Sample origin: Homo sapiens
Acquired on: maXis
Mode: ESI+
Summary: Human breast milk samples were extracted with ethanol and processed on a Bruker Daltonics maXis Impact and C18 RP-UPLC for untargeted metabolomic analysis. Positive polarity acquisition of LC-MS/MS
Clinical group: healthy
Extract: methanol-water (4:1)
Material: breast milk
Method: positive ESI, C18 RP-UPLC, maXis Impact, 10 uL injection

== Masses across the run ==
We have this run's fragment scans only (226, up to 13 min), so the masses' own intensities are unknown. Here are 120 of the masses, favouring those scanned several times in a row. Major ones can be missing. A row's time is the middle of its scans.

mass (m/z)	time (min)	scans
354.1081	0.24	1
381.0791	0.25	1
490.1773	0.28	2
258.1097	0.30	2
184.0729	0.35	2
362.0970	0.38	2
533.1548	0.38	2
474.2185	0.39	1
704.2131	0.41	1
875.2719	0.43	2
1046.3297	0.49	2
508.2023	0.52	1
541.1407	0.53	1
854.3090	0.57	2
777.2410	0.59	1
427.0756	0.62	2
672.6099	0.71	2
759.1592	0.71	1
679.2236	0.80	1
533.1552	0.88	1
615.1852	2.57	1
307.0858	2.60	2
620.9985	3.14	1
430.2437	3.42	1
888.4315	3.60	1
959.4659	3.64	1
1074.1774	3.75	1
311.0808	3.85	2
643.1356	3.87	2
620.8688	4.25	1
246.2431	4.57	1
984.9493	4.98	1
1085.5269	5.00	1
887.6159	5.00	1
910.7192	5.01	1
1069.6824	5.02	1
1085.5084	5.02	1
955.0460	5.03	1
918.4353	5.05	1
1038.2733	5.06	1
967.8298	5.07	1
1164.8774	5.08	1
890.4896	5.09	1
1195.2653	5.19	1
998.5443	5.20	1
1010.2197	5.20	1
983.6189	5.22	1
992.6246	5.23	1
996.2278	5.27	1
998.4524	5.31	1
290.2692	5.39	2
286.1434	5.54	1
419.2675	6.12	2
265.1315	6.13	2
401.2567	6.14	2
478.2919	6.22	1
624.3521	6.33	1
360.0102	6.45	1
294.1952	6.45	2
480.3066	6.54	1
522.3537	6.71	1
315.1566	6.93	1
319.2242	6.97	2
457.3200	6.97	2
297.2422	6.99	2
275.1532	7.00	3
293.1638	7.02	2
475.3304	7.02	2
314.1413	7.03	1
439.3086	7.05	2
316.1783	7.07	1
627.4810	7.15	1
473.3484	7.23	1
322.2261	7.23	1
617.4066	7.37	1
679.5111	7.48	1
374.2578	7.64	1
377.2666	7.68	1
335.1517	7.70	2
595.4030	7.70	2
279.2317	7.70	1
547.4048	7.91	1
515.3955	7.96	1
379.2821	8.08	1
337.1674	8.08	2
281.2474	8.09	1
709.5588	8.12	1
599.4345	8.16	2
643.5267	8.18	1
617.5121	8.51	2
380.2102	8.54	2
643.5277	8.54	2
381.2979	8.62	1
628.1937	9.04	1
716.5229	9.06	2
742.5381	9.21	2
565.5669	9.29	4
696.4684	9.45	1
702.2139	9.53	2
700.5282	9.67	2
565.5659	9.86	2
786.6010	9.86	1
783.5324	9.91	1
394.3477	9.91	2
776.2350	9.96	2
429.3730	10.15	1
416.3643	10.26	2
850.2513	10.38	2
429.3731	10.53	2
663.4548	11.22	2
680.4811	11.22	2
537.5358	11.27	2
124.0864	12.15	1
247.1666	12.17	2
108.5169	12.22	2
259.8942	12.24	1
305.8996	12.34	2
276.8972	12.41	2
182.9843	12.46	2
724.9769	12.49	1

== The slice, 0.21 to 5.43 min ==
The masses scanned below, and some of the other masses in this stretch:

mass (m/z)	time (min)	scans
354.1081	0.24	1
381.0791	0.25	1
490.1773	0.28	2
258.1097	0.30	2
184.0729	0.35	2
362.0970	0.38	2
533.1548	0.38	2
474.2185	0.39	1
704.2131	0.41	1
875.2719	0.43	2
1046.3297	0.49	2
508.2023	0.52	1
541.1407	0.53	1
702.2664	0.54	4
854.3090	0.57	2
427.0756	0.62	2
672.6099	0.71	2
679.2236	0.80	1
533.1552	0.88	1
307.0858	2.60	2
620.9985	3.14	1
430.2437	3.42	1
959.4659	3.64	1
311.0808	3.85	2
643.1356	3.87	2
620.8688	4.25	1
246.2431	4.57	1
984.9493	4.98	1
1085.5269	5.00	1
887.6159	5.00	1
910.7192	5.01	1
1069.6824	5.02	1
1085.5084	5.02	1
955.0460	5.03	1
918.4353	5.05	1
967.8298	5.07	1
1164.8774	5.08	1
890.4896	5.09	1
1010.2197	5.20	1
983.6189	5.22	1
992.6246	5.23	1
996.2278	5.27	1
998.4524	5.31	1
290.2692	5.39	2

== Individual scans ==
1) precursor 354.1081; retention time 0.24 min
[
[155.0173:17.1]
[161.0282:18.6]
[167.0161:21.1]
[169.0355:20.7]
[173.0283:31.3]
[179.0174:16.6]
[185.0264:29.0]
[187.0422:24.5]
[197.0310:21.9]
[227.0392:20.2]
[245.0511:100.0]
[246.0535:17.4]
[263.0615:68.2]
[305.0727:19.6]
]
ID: Tentative formulas, best first: C16H18F2N3O2S+, score 0.86. If right, neutral C16H17F2N3O2S, [M+H]+. Under C16H18F2N3O2S+: assigned product ions: 263.0615 C13H9F2N2O2+, 245.0511 C13H7F2N2O+, 167.0161 C8H7O2S+.

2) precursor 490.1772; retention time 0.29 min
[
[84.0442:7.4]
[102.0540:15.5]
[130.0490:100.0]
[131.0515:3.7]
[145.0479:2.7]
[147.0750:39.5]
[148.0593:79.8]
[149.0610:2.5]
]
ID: Probably not a sample metabolite as such: magnesium adduct ion, MgC17H30N4O11+. (p = 0.56)

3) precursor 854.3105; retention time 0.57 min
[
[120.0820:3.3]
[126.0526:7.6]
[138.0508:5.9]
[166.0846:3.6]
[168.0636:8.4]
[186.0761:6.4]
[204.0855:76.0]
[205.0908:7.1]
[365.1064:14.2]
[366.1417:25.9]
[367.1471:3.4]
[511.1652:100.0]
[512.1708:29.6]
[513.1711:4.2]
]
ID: Ion formula C32H56NO25+; adduct and structure open. (p = 0.95). Class: Organooxygen compounds. This scan alone may not settle the call.
Assigned peaks:
  m/z 186.0761 C8H12NO4+
  m/z 365.1064 C14H21O11+
  m/z 366.1417 C29H18+•
  m/z 511.1652 C20H31O15+

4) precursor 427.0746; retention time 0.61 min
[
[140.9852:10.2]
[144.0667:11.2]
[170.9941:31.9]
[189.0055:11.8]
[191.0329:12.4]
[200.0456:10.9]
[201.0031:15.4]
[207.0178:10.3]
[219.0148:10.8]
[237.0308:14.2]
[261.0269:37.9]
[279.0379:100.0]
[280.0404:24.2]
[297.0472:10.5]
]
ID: Tentative formulas, best first: C16H19N4O6S2+, score 0.11.

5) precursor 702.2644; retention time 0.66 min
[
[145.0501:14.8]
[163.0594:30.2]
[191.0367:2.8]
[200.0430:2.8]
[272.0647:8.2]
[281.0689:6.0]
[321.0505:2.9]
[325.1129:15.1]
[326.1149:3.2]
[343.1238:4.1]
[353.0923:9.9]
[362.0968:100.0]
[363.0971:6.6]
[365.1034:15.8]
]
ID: No confident match or formula.

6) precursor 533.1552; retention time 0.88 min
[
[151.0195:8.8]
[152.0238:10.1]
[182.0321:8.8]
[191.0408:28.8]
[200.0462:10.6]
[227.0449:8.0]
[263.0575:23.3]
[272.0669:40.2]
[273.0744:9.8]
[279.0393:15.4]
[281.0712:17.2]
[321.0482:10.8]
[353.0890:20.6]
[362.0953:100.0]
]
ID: Tentative formulas, best first: C20H29N4O11S+, score 0.11.

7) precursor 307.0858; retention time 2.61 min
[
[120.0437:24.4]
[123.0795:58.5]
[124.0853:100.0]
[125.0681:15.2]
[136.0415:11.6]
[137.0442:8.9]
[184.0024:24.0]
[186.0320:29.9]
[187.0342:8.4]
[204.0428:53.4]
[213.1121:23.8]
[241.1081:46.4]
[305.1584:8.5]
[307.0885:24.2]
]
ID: Ion formula C13H15N4O3S+; adduct and structure open. (p = 1.00). Class: Benzene and substituted derivatives.
Assigned peaks:
  m/z 120.0437 C7H6NO+ (C6H9N3O2S lost)
  m/z 186.0320 C11H6O3+•
  m/z 241.1081 C13H13N4O+ (H2O2S lost)
  m/z 307.0885 C13H15N4O3S+ (precursor)

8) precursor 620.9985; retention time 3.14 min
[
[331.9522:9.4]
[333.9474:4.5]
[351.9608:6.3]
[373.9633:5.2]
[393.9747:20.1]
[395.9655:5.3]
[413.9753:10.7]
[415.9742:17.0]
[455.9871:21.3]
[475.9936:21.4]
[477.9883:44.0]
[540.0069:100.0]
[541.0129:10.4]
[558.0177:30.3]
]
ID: Reads as inorganic or metal-containing ion. (p = 0.80)

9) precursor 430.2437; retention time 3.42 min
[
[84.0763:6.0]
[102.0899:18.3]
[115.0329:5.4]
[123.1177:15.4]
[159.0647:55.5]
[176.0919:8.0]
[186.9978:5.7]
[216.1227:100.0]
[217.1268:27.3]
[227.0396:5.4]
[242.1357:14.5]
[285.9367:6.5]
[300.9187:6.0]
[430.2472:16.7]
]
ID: Ion formula probably C21H36NO8+. This scan alone may not settle the call. (p = 0.80).
Assigned peaks:
  m/z 123.1177 C9H15+
  m/z 159.0647 C7H11O4+
  m/z 176.0919 C7H14NO4+
  m/z 216.1227 C10H18NO4+
  m/z 430.2472 C21H36NO8+ (precursor)

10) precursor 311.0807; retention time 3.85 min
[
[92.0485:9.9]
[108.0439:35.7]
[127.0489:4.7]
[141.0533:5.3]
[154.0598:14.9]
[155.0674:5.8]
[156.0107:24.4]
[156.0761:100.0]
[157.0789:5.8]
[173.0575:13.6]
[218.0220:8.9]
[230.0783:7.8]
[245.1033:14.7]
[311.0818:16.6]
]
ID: [M+H]+ of C12H14N4O4S, probably Sulfadimethoxine, COc1cc(NS(=O)(=O)c2ccc(N)cc2)nc(OC)n1. (p = 0.78). Class: Benzene and substituted derivatives.
Assigned peaks:
  m/z 92.0485 C6H6N+ (*c1ccc(N)cc1)
  m/z 108.0439 C6H6NO+
  m/z 156.0107 C6H6NO2S+ (*S(=O)(=O)c1ccc(N)cc1)
  m/z 156.0761 C6H10N3O2+ (*Nc1cc(OC)nc(OC)n1)
  m/z 173.0575 C9H7N3O+•
  m/z 218.0220 C6H8N3O4S+ (*S(=O)(=O)Nc1cc(OC)nc(OC)n1)
  m/z 245.1033 C12H13N4O2+ (H2O2S lost)
  m/z 311.0818 C12H15N4O4S+ (precursor)
Structure candidates for C12H14N4O4S [M+H]+, most likely first:
  0.78 Sulfadimethoxine, COc1cc(NS(=O)(=O)c2ccc(N)cc2)nc(OC)n1
  0.09 sulphamoprine, COc1cc(OC)nc(NS(=O)(=O)c2ccc(N)cc2)n1
  0.05 Sulfadoxine, COc1ncnc(NS(=O)(=O)c2ccc(N)cc2)c1OC
  0.08 other

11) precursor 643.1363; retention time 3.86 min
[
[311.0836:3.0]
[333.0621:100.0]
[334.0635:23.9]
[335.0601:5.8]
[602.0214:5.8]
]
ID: Comes out with scan 10, and the two masses fit one molecule, C12H14N4O4S, as [M+H]+ there and [2M+Na]+ here. The ion is then C24H28N8NaO8S2+.

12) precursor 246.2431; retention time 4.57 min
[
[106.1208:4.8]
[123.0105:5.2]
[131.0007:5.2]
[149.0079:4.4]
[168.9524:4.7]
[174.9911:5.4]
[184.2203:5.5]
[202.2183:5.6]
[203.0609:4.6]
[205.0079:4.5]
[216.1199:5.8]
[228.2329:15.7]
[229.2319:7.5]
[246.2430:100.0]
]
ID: Ion formula probably C14H32NO2+.

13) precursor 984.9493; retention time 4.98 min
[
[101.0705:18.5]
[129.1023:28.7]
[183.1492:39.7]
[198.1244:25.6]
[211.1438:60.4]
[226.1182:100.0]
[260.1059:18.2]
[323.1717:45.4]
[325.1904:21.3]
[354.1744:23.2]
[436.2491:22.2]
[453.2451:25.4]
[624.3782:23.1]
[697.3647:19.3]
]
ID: Small ions: 129.1023 C6H13N2O+, 101.0705 C4H9N2O+.

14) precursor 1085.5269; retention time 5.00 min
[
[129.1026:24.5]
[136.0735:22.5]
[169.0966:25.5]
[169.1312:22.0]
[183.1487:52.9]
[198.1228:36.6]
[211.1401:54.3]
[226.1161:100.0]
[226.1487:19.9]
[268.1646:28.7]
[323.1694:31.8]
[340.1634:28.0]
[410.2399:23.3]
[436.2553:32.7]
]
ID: Small ions: 129.1026 C6H13N2O+.

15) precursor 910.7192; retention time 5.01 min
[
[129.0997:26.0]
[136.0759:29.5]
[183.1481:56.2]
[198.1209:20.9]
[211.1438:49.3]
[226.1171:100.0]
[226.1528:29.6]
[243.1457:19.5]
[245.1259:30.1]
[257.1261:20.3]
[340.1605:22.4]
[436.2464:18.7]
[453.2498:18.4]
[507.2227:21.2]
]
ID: Small ions: 136.0759 C8H10NO+. Often a marker: 136.0759 (tyrosine immonium); isomers are possible.

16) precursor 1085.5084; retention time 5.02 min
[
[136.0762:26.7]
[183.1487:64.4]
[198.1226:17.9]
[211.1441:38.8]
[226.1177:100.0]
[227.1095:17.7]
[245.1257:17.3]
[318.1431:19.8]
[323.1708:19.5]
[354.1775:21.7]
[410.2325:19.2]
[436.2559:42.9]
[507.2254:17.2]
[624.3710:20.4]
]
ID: Small ions: 136.0762 C8H10NO+. Often a marker: 136.0762 (tyrosine immonium); isomers are possible.

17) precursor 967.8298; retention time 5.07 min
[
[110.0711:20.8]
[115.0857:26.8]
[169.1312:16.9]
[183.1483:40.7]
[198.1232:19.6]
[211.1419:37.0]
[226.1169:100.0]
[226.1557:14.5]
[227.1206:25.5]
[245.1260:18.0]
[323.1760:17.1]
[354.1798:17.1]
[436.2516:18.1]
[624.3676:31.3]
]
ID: Small ions: 115.0857 C5H11N2O+, 110.0711 C5H8N3+. Often a marker: 110.0711 (histidine immonium); isomers are possible.

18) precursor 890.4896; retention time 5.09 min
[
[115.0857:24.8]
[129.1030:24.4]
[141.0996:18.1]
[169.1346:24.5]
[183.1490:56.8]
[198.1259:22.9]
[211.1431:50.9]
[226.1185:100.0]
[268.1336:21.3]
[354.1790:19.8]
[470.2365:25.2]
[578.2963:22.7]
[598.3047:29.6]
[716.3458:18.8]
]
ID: Small ions: 129.1030 C6H13N2O+, 115.0857 C5H11N2O+.

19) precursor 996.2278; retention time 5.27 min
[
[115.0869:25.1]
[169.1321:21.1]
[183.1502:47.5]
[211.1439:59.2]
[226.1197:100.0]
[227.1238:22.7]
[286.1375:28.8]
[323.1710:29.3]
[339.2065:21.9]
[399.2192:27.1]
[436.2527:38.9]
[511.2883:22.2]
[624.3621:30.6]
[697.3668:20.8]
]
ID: Small ions: 115.0869 C5H11N2O+.

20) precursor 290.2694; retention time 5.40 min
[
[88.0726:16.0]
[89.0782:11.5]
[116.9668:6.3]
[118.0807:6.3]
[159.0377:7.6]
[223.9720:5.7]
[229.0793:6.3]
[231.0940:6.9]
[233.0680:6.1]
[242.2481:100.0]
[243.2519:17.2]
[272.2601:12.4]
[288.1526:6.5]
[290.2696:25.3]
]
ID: Ion formula probably C16H36NO3+. This scan alone may not settle the call. (p = 0.83).
Assigned peaks:
  m/z 242.2481 C15H32NO+ (CH4O2 lost)
  m/z 290.2696 C16H36NO3+ (precursor)

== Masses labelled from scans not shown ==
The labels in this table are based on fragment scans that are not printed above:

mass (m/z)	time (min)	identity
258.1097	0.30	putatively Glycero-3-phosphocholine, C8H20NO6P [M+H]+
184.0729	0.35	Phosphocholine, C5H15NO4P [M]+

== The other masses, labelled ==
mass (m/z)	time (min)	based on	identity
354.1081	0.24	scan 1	unknown
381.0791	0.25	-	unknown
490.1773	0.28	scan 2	probably a magnesium adduct ion
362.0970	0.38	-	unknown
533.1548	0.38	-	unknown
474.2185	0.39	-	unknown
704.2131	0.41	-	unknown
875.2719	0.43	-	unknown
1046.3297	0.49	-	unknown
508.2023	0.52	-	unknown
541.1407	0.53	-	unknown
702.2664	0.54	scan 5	unknown
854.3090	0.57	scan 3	probably C32H56NO25+
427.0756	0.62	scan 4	unknown
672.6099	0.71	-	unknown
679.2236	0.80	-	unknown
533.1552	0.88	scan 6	unknown
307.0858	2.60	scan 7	C13H15N4O3S+
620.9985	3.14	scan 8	probably an inorganic or metal-containing ion
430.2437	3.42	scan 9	tentatively C21H36NO8+
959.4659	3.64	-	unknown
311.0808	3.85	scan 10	likely Sulfadimethoxine, C12H14N4O4S [M+H]+, often an added standard
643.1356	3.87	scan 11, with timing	probably [2M+Na]+ of the molecule that gives 311.0808 (likely Sulfadimethoxine), often an added standard
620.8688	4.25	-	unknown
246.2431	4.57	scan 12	tentatively C14H32NO2+
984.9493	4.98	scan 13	unknown
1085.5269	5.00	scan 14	unknown
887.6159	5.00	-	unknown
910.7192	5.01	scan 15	unknown
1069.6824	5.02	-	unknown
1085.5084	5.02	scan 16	unknown
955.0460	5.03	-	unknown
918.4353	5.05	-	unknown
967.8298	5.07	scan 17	unknown
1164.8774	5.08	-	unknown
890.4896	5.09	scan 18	unknown
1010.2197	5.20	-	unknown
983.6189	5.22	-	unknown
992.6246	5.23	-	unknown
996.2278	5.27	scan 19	unknown
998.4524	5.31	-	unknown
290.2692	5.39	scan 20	tentatively C16H36NO3+

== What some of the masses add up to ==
- At 3.85 min, 2 masses probably come from one molecule, likely Sulfadimethoxine (C12H14N4O4S), often an added standard: 311.0808 [M+H]+ and 643.1356 [2M+Na]+.